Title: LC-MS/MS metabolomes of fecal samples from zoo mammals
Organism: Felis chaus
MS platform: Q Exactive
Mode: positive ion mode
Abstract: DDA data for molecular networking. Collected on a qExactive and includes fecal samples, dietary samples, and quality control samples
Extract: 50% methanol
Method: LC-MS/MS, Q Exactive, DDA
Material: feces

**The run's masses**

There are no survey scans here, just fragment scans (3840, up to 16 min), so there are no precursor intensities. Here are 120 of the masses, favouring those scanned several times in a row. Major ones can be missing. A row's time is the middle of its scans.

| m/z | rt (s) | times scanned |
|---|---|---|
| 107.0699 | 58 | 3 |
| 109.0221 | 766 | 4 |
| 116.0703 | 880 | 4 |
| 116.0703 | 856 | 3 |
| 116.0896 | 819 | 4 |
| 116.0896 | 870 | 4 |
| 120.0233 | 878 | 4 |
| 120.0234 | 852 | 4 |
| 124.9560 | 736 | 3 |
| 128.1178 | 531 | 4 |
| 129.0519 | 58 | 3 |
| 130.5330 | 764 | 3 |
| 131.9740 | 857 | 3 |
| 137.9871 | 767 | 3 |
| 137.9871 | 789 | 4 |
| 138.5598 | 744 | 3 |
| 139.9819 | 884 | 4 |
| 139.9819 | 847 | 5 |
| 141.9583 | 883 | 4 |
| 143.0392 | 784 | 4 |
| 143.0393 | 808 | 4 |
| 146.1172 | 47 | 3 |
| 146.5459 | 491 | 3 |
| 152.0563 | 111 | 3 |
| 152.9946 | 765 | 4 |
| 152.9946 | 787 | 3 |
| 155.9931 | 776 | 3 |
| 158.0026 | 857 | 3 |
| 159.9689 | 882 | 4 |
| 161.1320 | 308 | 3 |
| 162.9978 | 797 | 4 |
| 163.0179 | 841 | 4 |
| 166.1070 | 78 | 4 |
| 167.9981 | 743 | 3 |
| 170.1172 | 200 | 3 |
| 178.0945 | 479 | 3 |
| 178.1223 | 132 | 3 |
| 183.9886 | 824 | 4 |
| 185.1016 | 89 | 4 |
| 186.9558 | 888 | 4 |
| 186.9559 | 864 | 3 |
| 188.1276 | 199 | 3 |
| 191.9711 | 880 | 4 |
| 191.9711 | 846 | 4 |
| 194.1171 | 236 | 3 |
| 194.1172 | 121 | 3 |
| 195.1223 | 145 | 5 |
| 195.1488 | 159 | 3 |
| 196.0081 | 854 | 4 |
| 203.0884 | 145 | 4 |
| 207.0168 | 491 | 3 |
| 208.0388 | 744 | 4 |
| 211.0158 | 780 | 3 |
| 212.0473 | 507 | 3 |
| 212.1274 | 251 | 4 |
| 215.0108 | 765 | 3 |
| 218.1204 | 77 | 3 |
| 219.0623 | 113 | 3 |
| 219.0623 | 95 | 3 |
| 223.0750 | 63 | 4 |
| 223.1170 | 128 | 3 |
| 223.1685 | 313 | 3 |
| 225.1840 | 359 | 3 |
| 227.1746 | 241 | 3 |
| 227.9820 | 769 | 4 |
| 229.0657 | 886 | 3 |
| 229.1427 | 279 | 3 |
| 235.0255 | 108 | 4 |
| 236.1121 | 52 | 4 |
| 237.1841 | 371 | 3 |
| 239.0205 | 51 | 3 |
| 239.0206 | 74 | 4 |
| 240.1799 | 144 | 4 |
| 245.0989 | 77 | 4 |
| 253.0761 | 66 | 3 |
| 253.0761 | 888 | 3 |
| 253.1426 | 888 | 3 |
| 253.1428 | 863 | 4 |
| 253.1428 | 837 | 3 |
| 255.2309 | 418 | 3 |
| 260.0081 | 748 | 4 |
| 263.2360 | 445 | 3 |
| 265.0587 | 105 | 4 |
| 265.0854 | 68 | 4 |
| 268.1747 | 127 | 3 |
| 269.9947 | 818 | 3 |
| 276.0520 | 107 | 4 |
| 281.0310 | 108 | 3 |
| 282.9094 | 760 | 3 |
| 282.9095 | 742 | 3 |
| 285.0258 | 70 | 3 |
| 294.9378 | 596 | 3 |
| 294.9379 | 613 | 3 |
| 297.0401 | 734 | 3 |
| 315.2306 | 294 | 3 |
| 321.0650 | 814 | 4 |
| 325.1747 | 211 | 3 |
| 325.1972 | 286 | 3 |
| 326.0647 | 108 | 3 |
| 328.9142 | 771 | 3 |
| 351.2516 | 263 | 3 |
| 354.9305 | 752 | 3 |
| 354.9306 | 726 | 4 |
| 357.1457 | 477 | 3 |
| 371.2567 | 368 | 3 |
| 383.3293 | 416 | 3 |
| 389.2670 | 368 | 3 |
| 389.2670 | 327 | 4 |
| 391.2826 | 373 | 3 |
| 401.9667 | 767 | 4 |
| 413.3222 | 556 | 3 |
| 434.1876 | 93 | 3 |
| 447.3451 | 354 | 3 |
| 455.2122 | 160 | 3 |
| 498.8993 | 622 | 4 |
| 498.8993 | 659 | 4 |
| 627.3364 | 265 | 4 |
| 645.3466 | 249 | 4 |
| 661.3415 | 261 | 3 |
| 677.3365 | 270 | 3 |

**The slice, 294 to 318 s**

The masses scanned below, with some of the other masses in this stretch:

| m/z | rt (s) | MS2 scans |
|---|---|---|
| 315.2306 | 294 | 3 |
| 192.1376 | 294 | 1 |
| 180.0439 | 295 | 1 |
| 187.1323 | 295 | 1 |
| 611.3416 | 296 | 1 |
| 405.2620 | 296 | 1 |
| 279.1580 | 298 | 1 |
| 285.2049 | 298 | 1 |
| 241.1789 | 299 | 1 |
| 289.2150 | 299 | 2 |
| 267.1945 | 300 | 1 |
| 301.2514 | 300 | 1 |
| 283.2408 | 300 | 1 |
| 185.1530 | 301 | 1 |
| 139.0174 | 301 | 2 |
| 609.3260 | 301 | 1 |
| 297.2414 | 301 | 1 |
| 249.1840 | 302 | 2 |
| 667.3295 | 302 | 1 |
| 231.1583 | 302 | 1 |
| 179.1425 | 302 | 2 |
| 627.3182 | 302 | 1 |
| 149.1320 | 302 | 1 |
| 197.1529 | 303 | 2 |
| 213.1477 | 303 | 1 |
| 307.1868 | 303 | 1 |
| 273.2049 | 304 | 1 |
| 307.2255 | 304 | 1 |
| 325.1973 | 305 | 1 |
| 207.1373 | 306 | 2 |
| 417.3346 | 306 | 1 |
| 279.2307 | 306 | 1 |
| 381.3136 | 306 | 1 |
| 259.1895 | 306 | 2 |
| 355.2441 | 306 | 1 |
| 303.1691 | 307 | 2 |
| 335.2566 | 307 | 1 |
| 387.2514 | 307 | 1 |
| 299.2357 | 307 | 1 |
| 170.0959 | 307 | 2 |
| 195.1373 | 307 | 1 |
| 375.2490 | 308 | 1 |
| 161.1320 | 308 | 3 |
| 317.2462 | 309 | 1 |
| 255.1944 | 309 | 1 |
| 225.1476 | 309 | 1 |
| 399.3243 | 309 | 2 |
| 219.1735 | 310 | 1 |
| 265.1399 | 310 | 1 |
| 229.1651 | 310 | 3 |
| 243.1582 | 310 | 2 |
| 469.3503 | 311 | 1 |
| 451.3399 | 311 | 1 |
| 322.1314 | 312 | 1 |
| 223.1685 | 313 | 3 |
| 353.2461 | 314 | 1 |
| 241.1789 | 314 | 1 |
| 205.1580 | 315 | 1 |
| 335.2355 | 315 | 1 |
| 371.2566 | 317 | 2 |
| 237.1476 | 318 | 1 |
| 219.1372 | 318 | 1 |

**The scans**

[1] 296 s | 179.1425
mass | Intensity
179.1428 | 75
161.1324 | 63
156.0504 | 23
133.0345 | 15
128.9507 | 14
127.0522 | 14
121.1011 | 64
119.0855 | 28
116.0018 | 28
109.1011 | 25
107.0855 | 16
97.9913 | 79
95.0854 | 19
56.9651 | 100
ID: Neutral losses: H2O to 161.1324. The ion is C12H19O+.

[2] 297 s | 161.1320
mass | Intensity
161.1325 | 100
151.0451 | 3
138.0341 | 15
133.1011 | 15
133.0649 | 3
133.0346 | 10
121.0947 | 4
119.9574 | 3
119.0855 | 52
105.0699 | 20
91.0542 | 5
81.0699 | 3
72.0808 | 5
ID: The ion is C12H17+.

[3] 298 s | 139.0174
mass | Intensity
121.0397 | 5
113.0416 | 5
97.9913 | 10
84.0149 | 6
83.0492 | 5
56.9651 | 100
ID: Likely calcium adduct ion: CaC4H7N2O+.

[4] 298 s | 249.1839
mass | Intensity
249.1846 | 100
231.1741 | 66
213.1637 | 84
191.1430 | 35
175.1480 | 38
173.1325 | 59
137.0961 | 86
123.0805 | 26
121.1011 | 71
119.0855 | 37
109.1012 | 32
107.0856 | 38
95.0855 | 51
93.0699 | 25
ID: The ion is C16H25O2+.

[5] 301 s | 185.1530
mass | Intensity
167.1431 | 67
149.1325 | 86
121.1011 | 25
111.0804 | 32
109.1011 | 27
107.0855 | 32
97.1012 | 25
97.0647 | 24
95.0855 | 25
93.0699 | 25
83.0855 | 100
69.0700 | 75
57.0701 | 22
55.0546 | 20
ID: C11H20O2, [M+H]+: delta-Undecalactone or an isomer (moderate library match). CCCCCCC1CCCC(=O)O1 The isomer gamma-Undecalactone (CCCCCCCC1CCC(=O)O1) fits about as well. Compound class: Organoheterocyclic compounds > Lactones.

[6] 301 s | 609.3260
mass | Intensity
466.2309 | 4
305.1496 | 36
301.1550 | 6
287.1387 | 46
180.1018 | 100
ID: C33H45N4O7+; most likely C33H44N4O7 as [M+H]+. No structure assigned. Class: Tetrapyrroles and derivatives.
Ranked candidates for C33H44N4O7 [M+H]+: CCC1=C(C)C(Cc2[nH]c(Cc3[nH]c(CC4NC(=O)C(C)=C4CCO)c(C)c3CCC(=O)O)c(CCC(=O)O)c2C)NC1=O, p=13%; something else, p=87%

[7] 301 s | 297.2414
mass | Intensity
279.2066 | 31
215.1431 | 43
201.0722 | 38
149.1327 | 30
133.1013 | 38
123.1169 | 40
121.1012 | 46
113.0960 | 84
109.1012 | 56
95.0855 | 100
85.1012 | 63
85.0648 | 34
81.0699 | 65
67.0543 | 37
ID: The ion is C18H33O3+.

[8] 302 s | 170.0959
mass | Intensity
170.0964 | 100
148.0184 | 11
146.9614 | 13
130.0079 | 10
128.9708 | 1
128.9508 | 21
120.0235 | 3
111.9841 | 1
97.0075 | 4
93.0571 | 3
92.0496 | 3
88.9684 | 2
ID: Neutral losses: C6H6 to 92.0496. Tentative composition C12H12N+.

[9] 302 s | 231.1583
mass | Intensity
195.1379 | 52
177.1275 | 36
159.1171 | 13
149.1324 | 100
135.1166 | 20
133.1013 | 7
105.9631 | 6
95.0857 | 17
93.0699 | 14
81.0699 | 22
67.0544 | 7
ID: The ion is C12H23O4+.
Ranked candidates for C12H22O4 [M+H]+: Dodecanedioic acid, O=C(O)CCCCCCCCCCC(=O)O, p=10%; something else, p=90%

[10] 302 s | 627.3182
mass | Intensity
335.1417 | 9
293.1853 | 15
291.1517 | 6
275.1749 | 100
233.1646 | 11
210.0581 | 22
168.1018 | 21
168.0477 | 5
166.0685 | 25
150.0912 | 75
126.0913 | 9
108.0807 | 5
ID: Tentative composition C33H47N4O6S+.

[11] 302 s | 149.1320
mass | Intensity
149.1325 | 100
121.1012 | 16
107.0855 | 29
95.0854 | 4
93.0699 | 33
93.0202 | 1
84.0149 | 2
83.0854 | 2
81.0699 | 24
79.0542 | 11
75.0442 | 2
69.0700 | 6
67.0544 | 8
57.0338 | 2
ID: Elutes with scan 5, and together they fit one molecule, C11H20O2, as [M+H]+ there and [M+H-2H2O]+ here. So this ion is probably C11H17+.

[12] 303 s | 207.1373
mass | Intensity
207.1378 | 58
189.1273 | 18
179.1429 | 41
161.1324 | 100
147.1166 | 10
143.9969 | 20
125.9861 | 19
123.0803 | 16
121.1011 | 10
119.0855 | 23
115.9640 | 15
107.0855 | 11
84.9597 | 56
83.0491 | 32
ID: The ion is C13H19O2+.

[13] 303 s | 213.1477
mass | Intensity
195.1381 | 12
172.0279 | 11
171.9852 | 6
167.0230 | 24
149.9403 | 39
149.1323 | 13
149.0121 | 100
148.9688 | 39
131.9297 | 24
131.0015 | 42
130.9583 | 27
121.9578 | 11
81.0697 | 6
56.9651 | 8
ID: Neutral losses: H2O to 195.1381, CH2O2 + H2O to 149.1323. The ion is C12H21O3+. This scan alone may not settle the call. Much of the strong signal is not assigned to this ion.

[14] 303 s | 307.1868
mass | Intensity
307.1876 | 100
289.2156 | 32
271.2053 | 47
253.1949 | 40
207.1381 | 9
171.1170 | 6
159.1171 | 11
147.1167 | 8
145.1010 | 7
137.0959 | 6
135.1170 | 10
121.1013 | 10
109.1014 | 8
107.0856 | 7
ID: Tentative composition C16H28NaO4+. The call may need more than this one scan.

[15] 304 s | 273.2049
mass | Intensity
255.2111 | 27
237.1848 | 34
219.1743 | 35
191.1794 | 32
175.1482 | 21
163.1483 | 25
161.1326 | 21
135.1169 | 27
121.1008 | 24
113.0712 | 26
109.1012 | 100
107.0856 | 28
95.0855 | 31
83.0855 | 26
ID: Neutral losses: 2 H2O to 237.1848, 3 H2O to 219.1743. C15H29O4+; most likely C15H28O4 as [M+H]+. No structure assigned.

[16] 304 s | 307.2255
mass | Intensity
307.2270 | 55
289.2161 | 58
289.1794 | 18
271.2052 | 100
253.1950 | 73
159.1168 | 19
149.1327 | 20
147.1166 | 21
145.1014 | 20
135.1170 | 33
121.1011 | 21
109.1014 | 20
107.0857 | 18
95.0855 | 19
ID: C19H31O3+; most likely C19H30O3 as [M+H]+. No structure assigned.

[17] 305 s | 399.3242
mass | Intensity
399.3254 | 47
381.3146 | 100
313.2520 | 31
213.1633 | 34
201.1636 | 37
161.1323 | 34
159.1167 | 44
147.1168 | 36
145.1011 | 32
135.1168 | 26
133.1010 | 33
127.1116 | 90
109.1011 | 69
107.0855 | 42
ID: Level 3: related to the [M+H-H2O]+ ion of 24-oxocholesterol (LMST01010133), CC(C)C(=O)CCC(C)C1CCC2C3CC=C4CC(O)CCC4(C)C3CCC12C, with +O (+15.9949 Da). 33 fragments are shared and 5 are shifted. Ion formula C27H43O2+. Suggests an extra oxygen (hydroxylated or oxidized form). The link is tentative.

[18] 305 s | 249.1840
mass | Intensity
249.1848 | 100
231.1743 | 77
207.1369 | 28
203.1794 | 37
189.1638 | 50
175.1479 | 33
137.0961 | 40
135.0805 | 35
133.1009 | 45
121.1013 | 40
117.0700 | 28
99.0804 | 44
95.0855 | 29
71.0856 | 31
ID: The ion is C16H25O2+.

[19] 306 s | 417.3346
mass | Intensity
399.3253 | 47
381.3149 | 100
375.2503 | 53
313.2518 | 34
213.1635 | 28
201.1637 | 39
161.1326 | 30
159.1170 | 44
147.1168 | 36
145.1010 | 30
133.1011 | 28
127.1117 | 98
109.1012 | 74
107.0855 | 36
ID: The ion is C27H45O3+.

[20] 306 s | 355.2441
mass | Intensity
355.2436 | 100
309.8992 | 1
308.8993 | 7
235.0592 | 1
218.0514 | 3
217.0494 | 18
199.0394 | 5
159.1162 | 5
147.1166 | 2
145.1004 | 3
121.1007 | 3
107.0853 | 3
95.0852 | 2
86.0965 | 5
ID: Low-mass fragments fit 147.1166 C11H15+, 121.1007 C9H13+, 107.0853 C8H11+, 95.0852 C7H11+, 86.0965 C5H12N+. Formula: undetermined. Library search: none.

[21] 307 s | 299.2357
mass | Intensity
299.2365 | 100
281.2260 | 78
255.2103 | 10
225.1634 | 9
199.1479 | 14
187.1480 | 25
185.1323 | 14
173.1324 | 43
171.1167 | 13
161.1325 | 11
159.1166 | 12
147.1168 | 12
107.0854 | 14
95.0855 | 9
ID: The ion is C21H31O+. Class: Steroids and steroid derivatives.

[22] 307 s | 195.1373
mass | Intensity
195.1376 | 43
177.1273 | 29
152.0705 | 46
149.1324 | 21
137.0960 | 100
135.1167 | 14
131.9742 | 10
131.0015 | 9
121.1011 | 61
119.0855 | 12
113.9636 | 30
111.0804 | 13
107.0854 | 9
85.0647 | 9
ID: The ion is C12H19O2+.
Ranked candidates for C12H18O2 [M+H]+: 3,4,4-trimethyl-5-(2-oxopropyl)cyclohex-2-en-1-one, CC(=O)CC1CC(=O)C=C(C)C1(C)C, p=11%; 7,7-dimethyl-1-(2-oxopropyl)bicyclo[2.2.1]heptan-2-one, CC(=O)CC12CCC(CC1=O)C2(C)C, p=7%; something else, p=82%

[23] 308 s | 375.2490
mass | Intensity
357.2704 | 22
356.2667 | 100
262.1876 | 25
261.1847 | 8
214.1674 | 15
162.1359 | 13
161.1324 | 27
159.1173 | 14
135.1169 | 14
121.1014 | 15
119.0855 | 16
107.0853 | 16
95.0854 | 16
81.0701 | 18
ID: Low-mass fragments fit 161.1324 C12H17+, 119.0855 C9H11+, 107.0853 C8H11+, 95.0854 C7H11+, 81.0701 C6H9+. Formula: undetermined. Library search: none.

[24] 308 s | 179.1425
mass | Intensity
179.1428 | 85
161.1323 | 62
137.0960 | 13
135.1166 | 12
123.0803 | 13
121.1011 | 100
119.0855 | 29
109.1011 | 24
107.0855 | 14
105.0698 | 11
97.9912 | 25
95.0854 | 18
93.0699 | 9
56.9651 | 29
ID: The ion is C12H19O+.

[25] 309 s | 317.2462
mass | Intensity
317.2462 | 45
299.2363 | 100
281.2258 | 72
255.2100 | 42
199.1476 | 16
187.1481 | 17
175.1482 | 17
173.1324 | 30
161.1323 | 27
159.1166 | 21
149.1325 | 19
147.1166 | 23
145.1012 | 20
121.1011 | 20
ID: Level 3: C21H32O2 | [M+H]+ | pregnenolone or isomer | CC(=O)C1CCC2C3CC=C4CC(O)CCC4(C)C3CCC12C. Compound class: Lipids and lipid-like molecules / Steroids and steroid derivatives.

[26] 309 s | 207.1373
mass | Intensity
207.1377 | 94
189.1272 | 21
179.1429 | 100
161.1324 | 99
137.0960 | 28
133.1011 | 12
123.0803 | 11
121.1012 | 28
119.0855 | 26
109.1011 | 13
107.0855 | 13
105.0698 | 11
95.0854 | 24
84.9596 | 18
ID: The ion is C13H19O2+.

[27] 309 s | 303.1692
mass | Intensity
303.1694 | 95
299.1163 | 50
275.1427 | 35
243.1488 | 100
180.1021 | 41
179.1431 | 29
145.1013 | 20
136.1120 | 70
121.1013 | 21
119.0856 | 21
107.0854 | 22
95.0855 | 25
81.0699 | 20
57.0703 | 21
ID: Neutral losses: C2H4O2 to 243.1488. C17H23N2O3+; most likely C17H22N2O3 as [M+H]+. No structure assigned. This scan alone may not settle the call.
Ranked candidates for C17H22N2O3 [M+H]+: CCC1=C(C)C(=O)NC1=Cc1[nH]c(C)c(CCC(=O)O)c1C, p=14%; something else, p=86%

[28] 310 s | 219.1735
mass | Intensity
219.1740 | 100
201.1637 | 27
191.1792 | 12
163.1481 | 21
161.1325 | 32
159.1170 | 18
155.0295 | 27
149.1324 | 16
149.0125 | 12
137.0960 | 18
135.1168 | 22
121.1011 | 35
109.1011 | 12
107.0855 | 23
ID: The ion is C15H23O+.

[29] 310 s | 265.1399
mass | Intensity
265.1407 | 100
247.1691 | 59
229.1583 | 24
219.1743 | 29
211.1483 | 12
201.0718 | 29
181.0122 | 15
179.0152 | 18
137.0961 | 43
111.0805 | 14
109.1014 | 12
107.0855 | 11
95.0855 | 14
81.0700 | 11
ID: The ion is C13H22NaO4+. Another ion of the same compound would help confirm this.

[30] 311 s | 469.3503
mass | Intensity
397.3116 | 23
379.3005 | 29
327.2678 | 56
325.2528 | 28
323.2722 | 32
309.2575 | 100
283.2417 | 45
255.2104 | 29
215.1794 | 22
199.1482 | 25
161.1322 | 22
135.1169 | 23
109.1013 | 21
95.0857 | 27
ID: Tentative composition C27H49O6+. This scan alone may not settle the call.

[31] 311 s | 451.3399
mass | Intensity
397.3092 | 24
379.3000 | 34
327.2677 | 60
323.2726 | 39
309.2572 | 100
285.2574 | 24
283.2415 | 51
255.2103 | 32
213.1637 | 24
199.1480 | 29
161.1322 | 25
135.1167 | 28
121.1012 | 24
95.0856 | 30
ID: Neutral losses: 3 H2O to 397.3092. Tentative composition C27H47O5+. Class: Steroids and steroid derivatives.

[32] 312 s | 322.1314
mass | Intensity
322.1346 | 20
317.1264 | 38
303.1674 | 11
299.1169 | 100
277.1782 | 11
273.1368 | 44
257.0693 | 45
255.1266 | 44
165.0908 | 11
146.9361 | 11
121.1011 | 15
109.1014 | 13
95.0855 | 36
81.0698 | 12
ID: Low-mass fragments fit 121.1011 C9H13+, 109.1014 C8H13+, 95.0855 C7H11+, 81.0698 C6H9+. Formula: undetermined. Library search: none.

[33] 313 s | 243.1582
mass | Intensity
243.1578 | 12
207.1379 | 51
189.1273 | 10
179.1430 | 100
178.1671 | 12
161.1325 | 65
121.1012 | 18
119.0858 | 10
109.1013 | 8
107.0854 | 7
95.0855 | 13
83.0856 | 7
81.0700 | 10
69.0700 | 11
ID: C13H23O4+; most likely C13H22O4 as [M+H]+. No structure assigned.

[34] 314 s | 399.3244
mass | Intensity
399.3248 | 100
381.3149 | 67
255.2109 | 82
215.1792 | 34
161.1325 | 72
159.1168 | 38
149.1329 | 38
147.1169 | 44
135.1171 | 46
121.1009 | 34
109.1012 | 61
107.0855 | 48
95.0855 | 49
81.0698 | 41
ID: The ion is C27H43O2+. Class: Prenol lipids.

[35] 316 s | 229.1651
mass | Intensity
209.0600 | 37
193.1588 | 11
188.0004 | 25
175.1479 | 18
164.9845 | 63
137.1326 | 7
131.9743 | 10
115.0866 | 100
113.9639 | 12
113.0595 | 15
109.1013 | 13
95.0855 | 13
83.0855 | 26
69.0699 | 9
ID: The ion is C10H21N4O2+. This scan alone may not settle the call.

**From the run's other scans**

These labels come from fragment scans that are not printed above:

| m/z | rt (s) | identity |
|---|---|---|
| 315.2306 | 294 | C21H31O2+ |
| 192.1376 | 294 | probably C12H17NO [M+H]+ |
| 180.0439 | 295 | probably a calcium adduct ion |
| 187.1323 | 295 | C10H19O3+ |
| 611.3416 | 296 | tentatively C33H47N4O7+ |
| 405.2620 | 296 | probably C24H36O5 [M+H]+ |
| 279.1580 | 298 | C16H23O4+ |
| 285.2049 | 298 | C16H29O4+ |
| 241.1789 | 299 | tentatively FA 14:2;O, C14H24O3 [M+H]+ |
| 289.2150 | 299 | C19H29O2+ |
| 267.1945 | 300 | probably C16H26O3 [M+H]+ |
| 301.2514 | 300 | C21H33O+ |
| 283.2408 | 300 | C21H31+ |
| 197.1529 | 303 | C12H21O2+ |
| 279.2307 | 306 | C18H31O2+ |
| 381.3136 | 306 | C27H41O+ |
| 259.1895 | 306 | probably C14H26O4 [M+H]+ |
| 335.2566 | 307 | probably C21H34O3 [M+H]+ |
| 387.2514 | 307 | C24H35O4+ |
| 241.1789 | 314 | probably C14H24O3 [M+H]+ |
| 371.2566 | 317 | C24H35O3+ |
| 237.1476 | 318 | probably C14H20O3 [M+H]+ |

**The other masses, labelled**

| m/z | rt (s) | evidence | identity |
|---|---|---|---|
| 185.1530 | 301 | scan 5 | tentatively delta-Undecalactone or an isomer, C11H20O2 [M+H]+ |
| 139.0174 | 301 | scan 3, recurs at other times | probably a calcium adduct ion (perhaps background, or a peak's tail) |
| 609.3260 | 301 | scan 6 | probably C33H44N4O7 [M+H]+ |
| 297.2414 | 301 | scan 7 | C18H33O3+ |
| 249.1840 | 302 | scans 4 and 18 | C16H25O2+ |
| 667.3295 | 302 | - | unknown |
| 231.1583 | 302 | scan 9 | C12H23O4+ |
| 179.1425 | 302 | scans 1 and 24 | probably C12H19O+ |
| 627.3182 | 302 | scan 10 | tentatively C33H47N4O6S+ |
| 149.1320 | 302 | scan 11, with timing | probably [M+H-2H2O]+ of the molecule that gives 185.1530 (tentatively delta-Undecalactone or an isomer) |
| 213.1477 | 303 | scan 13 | probably C12H21O3+ (the spectrum may be mixed) |
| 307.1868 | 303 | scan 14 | tentatively C16H28NaO4+ |
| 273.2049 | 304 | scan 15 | probably C15H28O4 [M+H]+ |
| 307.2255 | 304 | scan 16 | probably C19H30O3 [M+H]+ |
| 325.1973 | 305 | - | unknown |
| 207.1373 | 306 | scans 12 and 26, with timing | probably [M+H-2H2O]+ of the molecule that gives 243.1582 (C13H22O4) |
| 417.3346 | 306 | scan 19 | C27H45O3+ |
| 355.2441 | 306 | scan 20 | unknown |
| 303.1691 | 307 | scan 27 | probably C17H22N2O3 [M+H]+ |
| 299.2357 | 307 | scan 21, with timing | probably [M+H-H2O]+ of the molecule that gives 317.2462 (tentatively pregnenolone or an isomer) |
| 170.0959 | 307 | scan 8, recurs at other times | tentatively C12H12N+ (perhaps background, or a peak's tail) |
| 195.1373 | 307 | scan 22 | C12H19O2+ |
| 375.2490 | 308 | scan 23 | unknown |
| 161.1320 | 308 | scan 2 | C12H17+ |
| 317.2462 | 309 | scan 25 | tentatively pregnenolone or an isomer, C21H32O2 [M+H]+ |
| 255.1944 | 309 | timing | probably [M+H-H2O]+ of the molecule that gives 273.2049 (C15H28O4) |
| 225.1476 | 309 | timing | probably [M+H-H2O]+ of the molecule that gives 243.1582 (C13H22O4) |
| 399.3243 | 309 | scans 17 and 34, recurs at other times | C27H43O2+ (perhaps background, or a peak's tail) |
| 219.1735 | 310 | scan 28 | C15H23O+ |
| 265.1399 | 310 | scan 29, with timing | probably [M+Na]+ of the molecule that gives 243.1582 (C13H22O4) |
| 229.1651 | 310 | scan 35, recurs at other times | probably C10H21N4O2+ (perhaps background, or a peak's tail) |
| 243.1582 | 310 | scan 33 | probably C13H22O4 [M+H]+ |
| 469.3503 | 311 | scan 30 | tentatively C27H49O6+ |
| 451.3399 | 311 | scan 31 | tentatively C27H47O5+ |
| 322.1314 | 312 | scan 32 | unknown |
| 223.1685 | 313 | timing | probably [M+H-H2O]+ of the molecule that gives 241.1789 (C14H24O3) |
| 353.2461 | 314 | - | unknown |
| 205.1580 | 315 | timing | probably [M+H-2H2O]+ of the molecule that gives 241.1789 (C14H24O3) |
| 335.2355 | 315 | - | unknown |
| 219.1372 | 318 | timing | probably [M+H-H2O]+ of the molecule that gives 237.1476 (C14H20O3) |

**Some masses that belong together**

- At 301 s, 2 masses probably come from one molecule, tentatively delta-Undecalactone or an isomer (C11H20O2): 185.1530 [M+H]+ and 149.1320 [M+H-2H2O]+.
- At 304 s, 2 masses probably come from one molecule, C15H28O4: 273.2049 [M+H]+ and 255.1944 [M+H-H2O]+.
- At 309 s, 2 masses probably come from one molecule, tentatively pregnenolone or an isomer (C21H32O2): 317.2462 [M+H]+ and 299.2357 [M+H-H2O]+.
- At 310 s, 4 masses probably come from one molecule, C13H22O4: 243.1582 [M+H]+, 265.1399 [M+Na]+, 225.1476 [M+H-H2O]+ and 207.1373 [M+H-2H2O]+.
- At 314 s, 3 masses probably come from one molecule, C14H24O3: 241.1789 [M+H]+, 223.1685 [M+H-H2O]+ and 205.1580 [M+H-2H2O]+.
- At 318 s, 2 masses probably come from one molecule, C14H20O3: 237.1476 [M+H]+ and 219.1372 [M+H-H2O]+.